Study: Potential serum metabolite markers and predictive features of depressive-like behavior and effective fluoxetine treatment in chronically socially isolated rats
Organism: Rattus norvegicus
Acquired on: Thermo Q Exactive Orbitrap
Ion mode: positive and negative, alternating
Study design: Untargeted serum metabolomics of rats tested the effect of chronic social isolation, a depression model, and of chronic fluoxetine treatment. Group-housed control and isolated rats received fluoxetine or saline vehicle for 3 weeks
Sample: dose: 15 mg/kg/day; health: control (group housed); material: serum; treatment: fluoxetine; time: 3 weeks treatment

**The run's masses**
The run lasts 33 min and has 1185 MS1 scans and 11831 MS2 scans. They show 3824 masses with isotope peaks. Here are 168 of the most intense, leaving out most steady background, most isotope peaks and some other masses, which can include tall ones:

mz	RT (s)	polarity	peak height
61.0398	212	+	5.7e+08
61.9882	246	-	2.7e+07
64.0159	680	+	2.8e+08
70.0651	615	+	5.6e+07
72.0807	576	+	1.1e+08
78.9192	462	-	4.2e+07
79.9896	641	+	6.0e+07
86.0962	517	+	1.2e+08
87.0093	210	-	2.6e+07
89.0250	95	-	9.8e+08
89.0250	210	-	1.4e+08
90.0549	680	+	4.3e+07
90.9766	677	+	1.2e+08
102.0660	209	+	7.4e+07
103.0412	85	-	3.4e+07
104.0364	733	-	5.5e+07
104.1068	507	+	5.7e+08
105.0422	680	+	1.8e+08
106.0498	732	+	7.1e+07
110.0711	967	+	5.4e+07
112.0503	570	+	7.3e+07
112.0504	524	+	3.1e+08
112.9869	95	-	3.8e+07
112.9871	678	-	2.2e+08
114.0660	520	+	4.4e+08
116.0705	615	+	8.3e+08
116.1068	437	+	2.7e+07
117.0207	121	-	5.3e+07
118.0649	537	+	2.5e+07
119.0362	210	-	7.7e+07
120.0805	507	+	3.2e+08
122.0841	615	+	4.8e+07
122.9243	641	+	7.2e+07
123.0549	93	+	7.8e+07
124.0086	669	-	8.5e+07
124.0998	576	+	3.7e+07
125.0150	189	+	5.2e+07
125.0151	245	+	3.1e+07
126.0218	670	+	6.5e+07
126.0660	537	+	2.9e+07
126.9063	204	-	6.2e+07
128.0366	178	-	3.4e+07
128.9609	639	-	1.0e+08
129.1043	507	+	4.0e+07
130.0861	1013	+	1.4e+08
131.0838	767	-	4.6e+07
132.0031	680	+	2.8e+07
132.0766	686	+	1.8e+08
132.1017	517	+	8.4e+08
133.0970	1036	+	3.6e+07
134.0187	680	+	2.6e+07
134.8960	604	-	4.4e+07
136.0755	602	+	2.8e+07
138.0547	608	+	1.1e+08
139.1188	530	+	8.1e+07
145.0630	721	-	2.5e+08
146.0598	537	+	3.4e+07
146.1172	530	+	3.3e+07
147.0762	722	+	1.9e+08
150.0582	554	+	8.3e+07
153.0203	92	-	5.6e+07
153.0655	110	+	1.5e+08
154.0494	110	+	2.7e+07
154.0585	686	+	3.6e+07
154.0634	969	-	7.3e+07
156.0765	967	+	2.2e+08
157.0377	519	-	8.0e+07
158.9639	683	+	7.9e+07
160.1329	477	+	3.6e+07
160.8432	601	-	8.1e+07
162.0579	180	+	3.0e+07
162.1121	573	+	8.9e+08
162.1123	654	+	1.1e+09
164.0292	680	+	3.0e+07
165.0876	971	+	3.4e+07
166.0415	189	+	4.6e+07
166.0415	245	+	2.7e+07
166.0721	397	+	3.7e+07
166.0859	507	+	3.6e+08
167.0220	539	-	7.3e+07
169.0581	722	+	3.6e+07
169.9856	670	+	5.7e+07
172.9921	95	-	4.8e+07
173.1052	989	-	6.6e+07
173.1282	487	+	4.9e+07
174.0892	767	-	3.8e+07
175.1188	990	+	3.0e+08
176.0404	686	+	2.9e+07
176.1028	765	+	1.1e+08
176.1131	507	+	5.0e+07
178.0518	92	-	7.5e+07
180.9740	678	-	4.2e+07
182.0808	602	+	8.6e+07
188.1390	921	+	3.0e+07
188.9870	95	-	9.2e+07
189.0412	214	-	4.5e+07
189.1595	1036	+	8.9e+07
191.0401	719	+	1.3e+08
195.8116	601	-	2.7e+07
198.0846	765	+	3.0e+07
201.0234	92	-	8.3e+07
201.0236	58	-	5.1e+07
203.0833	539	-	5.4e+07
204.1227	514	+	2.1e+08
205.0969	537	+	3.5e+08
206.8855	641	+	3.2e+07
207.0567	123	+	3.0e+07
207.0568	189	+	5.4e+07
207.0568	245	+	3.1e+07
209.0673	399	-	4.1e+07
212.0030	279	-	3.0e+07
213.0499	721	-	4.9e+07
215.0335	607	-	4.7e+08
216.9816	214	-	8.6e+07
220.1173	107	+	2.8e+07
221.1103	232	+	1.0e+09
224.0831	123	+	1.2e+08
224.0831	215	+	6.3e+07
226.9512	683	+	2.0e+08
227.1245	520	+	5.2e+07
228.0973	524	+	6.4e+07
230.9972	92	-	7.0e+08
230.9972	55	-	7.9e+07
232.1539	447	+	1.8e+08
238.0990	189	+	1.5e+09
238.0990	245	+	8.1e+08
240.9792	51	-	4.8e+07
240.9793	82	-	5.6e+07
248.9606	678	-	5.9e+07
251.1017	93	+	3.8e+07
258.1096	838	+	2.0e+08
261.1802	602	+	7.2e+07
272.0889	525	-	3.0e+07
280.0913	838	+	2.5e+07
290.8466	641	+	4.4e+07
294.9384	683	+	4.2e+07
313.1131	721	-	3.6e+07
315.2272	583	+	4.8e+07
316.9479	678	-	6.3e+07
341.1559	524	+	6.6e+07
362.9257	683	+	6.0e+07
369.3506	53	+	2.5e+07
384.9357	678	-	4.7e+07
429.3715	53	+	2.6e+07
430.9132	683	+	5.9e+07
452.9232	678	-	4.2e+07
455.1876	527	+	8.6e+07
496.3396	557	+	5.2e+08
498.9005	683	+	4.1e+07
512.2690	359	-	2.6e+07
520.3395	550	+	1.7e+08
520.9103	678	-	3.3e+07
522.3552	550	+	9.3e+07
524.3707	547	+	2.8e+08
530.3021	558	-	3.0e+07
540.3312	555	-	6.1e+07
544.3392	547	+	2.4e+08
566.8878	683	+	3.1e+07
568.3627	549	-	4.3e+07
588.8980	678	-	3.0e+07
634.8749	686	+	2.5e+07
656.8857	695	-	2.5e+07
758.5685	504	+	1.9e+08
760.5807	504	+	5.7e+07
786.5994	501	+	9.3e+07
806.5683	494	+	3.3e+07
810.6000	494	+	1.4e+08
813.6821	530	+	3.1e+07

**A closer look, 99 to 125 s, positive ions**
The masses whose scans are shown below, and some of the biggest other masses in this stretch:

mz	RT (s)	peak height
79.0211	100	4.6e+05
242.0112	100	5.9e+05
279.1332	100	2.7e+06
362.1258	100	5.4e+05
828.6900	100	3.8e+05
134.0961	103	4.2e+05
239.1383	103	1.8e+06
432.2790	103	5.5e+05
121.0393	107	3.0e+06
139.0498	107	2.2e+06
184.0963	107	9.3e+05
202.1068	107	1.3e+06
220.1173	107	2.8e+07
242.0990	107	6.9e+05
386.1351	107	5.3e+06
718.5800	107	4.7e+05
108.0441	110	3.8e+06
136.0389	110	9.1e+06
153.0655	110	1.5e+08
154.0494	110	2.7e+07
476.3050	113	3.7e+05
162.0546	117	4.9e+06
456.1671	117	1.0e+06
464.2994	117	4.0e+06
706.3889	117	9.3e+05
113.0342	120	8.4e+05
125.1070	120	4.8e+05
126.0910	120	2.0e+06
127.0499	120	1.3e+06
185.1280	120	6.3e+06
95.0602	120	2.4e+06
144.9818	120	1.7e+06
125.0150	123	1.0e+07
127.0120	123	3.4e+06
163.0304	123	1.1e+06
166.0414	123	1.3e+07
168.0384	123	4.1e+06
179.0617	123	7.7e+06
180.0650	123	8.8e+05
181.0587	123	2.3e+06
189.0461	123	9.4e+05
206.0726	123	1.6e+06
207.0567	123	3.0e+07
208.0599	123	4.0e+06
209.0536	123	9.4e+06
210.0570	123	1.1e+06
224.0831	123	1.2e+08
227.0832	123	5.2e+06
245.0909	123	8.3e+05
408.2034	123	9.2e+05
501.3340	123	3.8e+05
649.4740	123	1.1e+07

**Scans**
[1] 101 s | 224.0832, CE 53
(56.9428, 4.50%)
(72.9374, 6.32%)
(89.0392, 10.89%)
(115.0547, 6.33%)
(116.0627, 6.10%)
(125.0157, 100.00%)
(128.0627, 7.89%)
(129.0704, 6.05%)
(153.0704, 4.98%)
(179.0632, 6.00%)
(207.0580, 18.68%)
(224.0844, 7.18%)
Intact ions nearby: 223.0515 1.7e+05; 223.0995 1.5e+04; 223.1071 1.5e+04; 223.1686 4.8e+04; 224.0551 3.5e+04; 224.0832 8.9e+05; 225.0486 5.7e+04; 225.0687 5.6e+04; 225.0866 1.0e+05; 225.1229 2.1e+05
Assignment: The ion is C12H15ClNO+. Class: Benzene and substituted derivatives.
Fragment ions:
  89.0392 C7H5+
  115.0547 C9H7+
  125.0157 C7H6Cl+
  129.0704 C10H9+
  179.0632 C11H12Cl+
  207.0580 C12H12ClO+
  224.0844 C12H15ClNO+ precursor

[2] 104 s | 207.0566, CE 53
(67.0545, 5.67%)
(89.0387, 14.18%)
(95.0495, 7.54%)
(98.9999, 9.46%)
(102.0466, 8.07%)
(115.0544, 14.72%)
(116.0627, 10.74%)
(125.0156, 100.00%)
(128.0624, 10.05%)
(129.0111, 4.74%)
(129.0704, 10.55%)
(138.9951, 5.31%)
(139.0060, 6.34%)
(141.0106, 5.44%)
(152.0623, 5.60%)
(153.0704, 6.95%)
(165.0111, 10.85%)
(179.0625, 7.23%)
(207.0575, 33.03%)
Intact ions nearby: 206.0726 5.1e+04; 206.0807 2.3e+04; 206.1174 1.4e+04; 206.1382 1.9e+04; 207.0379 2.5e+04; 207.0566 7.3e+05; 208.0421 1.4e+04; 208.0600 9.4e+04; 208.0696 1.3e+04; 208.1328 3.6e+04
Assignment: The ion is C12H12ClO+.
Fragment ions:
  67.0545 C5H7+
  89.0387 C7H5+
  95.0495 C6H7O+
  98.9999 C5H4Cl+
  115.0544 C9H7+
  116.0627 C9H8+•
  125.0156 C7H6Cl+
  128.0624 C10H8+•
  129.0111 C6H6ClO+
  129.0704 C10H9+
  138.9951 C7H4ClO+
  141.0106 C7H6ClO+
  153.0704 C12H9+
  165.0111 C9H6ClO+
  179.0625 C11H12Cl+
  207.0575 C12H12ClO+ precursor

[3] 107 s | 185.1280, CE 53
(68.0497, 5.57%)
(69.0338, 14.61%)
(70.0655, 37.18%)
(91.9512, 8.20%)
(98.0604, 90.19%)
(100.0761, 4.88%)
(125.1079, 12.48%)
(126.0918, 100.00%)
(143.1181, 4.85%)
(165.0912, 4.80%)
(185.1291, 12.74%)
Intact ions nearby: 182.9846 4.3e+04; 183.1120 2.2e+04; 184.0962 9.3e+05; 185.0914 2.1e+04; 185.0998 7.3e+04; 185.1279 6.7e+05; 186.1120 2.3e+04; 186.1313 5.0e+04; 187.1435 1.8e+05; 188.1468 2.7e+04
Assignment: The ion is C9H17N2O2+. Class: Pyrrolidines.
Fragment ions:
  68.0497 C4H6N+
  69.0338 C4H5O+
  70.0655 C4H8N+
  98.0604 C5H8NO+
  100.0761 C5H10NO+
  125.1079 C7H13N2+
  126.0918 C7H12NO+
  143.1181 C7H15N2O+
  185.1291 C9H17N2O2+ precursor

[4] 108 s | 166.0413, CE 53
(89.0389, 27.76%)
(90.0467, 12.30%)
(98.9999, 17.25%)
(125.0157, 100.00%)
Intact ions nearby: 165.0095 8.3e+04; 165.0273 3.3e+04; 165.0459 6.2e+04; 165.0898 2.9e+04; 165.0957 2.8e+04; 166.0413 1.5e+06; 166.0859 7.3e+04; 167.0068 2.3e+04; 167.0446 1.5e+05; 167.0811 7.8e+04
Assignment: The ion is C9H9ClN+. Class: Benzene and substituted derivatives.
Fragment ions:
  89.0389 C7H5+
  90.0467 C7H6+•
  98.9999 C5H4Cl+
  125.0157 C7H6Cl+

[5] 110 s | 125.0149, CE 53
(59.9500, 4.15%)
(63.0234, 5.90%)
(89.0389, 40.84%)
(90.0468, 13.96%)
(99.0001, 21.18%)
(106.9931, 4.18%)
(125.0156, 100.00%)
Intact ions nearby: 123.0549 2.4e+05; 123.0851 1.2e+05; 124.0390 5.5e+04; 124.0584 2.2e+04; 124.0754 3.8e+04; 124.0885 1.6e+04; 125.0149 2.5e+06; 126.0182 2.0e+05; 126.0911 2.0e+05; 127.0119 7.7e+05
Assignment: Appears at about the same time as scan 1, which has this ion among its fragments, so it may be a piece broken off in the ion source. Without that clue: The ion is C7H6Cl+.
Fragment ions:
  63.0234 C5H3+
  89.0389 C7H5+
  90.0468 C7H6+•
  99.0001 C5H4Cl+
  125.0156 C7H6Cl+ precursor

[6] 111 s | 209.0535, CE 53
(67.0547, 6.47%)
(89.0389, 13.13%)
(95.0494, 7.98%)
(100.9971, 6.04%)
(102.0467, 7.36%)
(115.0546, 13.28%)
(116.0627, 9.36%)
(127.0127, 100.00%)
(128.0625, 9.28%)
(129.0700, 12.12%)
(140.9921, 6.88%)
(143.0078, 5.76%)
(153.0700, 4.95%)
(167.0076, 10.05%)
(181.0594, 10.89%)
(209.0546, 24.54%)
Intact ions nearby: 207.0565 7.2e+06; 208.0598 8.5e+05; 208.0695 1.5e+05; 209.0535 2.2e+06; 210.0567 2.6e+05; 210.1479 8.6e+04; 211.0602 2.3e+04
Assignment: The ion is C12H12ClO+. The selected precursor is its M+2 isotope peak.

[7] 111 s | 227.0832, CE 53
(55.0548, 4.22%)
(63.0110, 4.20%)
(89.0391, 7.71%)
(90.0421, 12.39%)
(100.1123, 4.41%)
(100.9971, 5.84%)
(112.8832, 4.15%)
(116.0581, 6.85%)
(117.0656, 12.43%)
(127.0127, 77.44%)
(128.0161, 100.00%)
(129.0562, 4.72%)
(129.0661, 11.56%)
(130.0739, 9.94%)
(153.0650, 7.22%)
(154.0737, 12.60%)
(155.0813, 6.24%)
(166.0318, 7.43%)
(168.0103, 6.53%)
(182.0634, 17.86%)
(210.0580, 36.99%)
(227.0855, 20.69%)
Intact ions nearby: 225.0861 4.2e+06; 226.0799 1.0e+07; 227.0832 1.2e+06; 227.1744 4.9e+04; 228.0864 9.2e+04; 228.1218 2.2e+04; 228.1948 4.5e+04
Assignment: Likely iron adduct ion: FeC9H19N2O+. A better scan would help confirm this.

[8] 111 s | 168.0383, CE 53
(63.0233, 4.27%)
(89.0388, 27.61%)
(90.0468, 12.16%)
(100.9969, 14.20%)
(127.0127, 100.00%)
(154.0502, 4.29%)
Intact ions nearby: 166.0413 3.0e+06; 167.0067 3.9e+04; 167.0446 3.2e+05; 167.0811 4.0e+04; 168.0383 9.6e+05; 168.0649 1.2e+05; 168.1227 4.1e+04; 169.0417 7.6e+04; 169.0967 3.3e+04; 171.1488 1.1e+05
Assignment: The ion is C9H9ClN+. The selected precursor is its M+2 isotope peak.

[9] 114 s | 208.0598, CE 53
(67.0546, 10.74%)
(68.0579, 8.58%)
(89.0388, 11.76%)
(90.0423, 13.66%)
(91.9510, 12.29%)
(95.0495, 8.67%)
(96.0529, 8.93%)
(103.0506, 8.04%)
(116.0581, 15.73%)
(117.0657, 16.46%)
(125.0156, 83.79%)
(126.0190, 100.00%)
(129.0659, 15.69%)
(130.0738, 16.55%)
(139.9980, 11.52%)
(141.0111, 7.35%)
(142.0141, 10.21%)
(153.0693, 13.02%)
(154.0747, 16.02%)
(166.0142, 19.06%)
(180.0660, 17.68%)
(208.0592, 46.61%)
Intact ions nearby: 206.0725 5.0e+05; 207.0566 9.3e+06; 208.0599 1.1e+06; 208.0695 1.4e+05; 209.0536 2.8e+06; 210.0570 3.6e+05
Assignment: Ion formula probably C12H12ClO+. The selected precursor is its M+1 isotope peak.

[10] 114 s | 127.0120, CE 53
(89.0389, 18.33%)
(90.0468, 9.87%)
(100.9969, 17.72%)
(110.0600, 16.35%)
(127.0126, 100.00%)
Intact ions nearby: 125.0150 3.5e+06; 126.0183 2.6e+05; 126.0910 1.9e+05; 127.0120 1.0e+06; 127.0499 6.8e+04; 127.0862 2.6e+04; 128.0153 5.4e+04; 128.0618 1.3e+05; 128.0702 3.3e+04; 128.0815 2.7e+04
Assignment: The ion is C7H6Cl+. The selected precursor is its M+2 isotope peak.

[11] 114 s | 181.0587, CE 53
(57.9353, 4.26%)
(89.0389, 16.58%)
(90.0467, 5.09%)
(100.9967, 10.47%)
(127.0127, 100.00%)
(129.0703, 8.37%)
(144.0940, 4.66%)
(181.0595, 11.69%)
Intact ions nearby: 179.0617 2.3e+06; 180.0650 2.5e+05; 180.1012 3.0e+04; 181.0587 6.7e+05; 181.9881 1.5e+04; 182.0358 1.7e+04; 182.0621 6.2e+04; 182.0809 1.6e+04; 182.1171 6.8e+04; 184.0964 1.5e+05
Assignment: The ion is C11H12Cl+. The selected precursor is its M+2 isotope peak.

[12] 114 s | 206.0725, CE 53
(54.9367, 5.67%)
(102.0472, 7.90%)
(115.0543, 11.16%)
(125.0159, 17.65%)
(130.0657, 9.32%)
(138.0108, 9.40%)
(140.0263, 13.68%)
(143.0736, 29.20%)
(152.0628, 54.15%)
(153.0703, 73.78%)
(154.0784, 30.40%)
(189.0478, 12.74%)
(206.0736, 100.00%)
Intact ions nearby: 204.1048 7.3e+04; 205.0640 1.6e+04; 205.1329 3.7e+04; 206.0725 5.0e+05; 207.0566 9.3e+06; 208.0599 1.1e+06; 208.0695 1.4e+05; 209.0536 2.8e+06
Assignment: The ion is C12H13ClN+. Class: Benzene and substituted derivatives. Another ion of the same compound would help confirm this.
Fragment ions:
  102.0472 C8H6+•
  115.0543 C9H7+
  125.0159 C7H6Cl+
  130.0657 C9H8N+
  138.0108 C7H5ClN+
  140.0263 C7H7ClN+
  143.0736 C10H9N+•
  154.0784 C12H10+•
  189.0478 C12H10Cl+
  206.0736 C12H13ClN+ precursor

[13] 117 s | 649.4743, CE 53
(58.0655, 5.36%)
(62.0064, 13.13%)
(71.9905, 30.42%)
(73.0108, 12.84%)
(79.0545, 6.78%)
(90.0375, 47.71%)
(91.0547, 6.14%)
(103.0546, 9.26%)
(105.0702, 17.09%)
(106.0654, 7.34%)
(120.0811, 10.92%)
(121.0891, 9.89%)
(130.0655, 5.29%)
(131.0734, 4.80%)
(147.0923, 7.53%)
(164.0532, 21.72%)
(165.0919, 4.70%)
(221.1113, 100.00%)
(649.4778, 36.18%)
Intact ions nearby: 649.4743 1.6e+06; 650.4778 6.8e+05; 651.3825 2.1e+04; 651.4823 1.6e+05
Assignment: No formula scored well. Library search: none.

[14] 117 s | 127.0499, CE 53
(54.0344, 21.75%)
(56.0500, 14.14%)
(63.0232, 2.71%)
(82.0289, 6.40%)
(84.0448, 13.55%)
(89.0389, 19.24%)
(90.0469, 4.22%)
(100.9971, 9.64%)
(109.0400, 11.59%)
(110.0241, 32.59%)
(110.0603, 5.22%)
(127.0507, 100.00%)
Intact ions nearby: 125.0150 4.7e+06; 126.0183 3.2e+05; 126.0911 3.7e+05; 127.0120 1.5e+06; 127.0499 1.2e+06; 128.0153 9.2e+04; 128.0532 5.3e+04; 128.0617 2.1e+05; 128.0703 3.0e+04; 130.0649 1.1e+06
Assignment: Tentatively Thymine, Cc1cnc(O)nc1O (C5H6N2O2, [M+H]+). The spectrum may be mixed.
Possible structures for C5H6N2O2 [M+H]+ (probability):
  Thymine, Cc1cnc(O)nc1O (0.57)
  other (0.43)
Fragment ions:
  54.0344 C3H4N+
  56.0500 C3H6N+
  82.0289 C4H4NO+
  84.0448 C4H6NO+
  109.0400 C5H5N2O+
  110.0241 C5H4NO2+
  127.0507 C5H7N2O2+ precursor

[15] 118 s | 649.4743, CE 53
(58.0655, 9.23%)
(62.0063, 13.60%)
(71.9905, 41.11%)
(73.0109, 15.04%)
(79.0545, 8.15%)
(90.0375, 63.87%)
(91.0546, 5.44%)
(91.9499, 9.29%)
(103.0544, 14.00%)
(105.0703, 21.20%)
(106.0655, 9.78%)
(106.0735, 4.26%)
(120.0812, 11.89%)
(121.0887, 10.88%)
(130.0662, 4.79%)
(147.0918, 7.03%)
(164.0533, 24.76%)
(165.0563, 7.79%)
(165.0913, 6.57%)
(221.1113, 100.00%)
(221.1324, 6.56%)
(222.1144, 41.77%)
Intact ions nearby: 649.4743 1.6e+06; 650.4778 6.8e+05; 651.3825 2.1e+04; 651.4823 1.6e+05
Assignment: No formula scored well. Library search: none.

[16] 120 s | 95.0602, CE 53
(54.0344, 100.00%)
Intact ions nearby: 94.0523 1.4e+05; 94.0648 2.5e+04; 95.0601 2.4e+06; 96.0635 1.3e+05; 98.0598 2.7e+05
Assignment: The ion is C5H7N2+.
Fragment ions:
  54.0344 C3H4N+

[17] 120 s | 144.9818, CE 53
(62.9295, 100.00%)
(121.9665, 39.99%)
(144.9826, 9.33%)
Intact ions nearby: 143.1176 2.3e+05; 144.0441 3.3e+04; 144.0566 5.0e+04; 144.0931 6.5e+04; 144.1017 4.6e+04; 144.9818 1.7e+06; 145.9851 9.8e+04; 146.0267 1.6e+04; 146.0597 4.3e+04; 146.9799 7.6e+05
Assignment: Likely inorganic or metal-containing ion.

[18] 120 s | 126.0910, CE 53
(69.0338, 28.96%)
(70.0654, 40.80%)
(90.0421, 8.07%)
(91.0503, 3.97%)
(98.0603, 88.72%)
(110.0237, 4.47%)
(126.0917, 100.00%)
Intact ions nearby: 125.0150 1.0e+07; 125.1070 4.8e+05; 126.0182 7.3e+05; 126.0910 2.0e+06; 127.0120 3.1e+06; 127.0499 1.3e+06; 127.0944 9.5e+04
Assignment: The ion is C7H12NO+.
Possible structures (probability):
  1-(3-hydroxypropyl)pyrrolidin-2-one, O=C1CCCN1CCCO as [M+H-H2O]+ (0.34)
  1-prop-2-enylpyrrolidin-2-one, C=CCN1CCCC1=O as [M+H]+ (0.03)
  other (0.63)
Fragment ions:
  69.0338 C4H5O+
  70.0654 C4H8N+
  98.0603 C5H8NO+
  126.0917 C7H12NO+ precursor

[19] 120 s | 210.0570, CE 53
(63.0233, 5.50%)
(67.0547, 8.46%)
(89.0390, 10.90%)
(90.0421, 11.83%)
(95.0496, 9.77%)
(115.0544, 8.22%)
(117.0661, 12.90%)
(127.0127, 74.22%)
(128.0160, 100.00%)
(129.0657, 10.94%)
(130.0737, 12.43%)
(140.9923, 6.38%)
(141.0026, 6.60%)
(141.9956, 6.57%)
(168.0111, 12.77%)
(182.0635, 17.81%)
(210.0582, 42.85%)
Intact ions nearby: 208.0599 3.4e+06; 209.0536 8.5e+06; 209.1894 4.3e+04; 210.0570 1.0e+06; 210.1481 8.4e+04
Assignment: Likely iron adduct ion: FeC9H16NO+. A better scan would help confirm this.

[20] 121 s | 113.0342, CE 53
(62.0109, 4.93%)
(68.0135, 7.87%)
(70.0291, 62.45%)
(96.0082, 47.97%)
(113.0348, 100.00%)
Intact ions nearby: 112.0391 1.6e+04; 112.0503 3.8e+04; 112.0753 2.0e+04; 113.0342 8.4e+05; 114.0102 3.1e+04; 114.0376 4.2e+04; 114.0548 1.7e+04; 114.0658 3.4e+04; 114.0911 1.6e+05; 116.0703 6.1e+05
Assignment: Likely formula C4H4N2O2 ([M+H]+, ion C4H5N2O2+).
Possible structures for C4H4N2O2 [M+H]+ (probability):
  Uracil, O=c1cc[nH]c(=O)[nH]1 (0.08)
  4-iminooxazin-3-one, N=c1cco[nH]c1=O (0.07)
  other (0.85)
Fragment ions:
  68.0135 C3H2NO+
  70.0291 C3H4NO+
  96.0082 C4H2NO2+
  113.0348 C4H5N2O2+ precursor

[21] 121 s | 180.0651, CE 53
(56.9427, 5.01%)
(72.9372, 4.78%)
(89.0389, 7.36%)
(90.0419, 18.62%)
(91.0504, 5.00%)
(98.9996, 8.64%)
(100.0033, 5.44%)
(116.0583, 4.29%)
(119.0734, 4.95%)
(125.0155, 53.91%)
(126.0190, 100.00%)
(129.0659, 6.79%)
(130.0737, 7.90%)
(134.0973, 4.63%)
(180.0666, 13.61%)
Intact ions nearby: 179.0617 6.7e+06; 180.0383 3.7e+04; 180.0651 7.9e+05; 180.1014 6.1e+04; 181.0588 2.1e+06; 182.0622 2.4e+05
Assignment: The ion is C11H12Cl+. The selected precursor is its M+1 isotope peak.

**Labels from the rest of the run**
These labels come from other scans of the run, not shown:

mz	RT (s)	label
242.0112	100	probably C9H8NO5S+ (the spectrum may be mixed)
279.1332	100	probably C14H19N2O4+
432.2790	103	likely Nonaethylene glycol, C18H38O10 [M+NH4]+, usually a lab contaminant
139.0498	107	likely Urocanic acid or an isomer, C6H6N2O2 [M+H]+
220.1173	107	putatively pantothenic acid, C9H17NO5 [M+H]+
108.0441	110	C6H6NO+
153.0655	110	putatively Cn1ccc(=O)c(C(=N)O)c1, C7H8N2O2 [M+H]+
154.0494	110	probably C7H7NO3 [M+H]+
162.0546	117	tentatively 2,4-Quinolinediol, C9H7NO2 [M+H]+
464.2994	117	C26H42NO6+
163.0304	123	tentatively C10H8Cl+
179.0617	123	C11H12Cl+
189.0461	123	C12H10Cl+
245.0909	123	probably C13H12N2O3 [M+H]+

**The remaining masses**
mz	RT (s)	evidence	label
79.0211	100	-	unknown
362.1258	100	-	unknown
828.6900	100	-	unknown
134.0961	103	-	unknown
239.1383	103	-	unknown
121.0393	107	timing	probably [M+H-H2O]+ of the molecule that gives 139.0498 (likely Urocanic acid or an isomer)
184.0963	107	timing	probably [M+H-2H2O]+ of the molecule that gives 220.1173 (putatively pantothenic acid)
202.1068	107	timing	probably [M+H-H2O]+ of the molecule that gives 220.1173 (putatively pantothenic acid)
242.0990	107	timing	probably [M+Na]+ of the molecule that gives 220.1173 (putatively pantothenic acid)
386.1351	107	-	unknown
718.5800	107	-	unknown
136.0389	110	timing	probably [M+H-NH3]+ of the molecule that gives 153.0655 (putatively Cn1ccc(=O)c(C(=N)O)c1)
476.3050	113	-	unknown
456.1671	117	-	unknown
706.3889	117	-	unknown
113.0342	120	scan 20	probably C4H4N2O2 [M+H]+
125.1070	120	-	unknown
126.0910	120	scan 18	C7H12NO+
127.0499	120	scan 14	tentatively Thymine, C5H6N2O2 [M+H]+ (the spectrum may be mixed)
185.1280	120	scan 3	C9H17N2O2+
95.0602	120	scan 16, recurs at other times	C5H7N2+ (perhaps background, or a peak's tail)
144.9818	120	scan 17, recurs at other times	probably an inorganic or metal-containing ion (perhaps background, or a peak's tail)
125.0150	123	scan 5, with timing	C7H6Cl+, probably an in-source fragment of the molecule that gives 224.0831 (C12H15ClNO+)
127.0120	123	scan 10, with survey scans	probably an isotope peak of 125.0150
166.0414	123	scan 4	C9H9ClN+
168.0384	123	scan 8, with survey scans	probably an isotope peak of 166.0414
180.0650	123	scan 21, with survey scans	probably an isotope peak of 179.0617
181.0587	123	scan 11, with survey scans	probably an isotope peak of 179.0617
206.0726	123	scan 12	probably C12H13ClN+
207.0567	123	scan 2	C12H12ClO+
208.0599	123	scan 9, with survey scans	probably an isotope peak of 207.0567
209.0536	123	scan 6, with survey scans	probably an isotope peak of 207.0567
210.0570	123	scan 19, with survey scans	probably an isotope peak of 207.0567
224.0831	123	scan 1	C12H15ClNO+
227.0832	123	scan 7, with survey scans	probably an isotope peak of 224.0831
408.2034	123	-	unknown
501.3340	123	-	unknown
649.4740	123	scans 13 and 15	unknown

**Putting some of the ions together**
- At 107 s, 4 masses probably come from one molecule, putatively pantothenic acid (C9H17NO5): 220.1173 [M+H]+, 242.0990 [M+Na]+, 202.1068 [M+H-H2O]+ and 184.0963 [M+H-2H2O]+.
- At 107 s, 2 masses probably come from one molecule, likely Urocanic acid or an isomer (C6H6N2O2): 139.0498 [M+H]+ and 121.0393 [M+H-H2O]+.
- At 110 s, 2 masses probably come from one molecule, putatively Cn1ccc(=O)c(C(=N)O)c1 (C7H8N2O2): 153.0655 [M+H]+ and 136.0389 [M+H-NH3]+.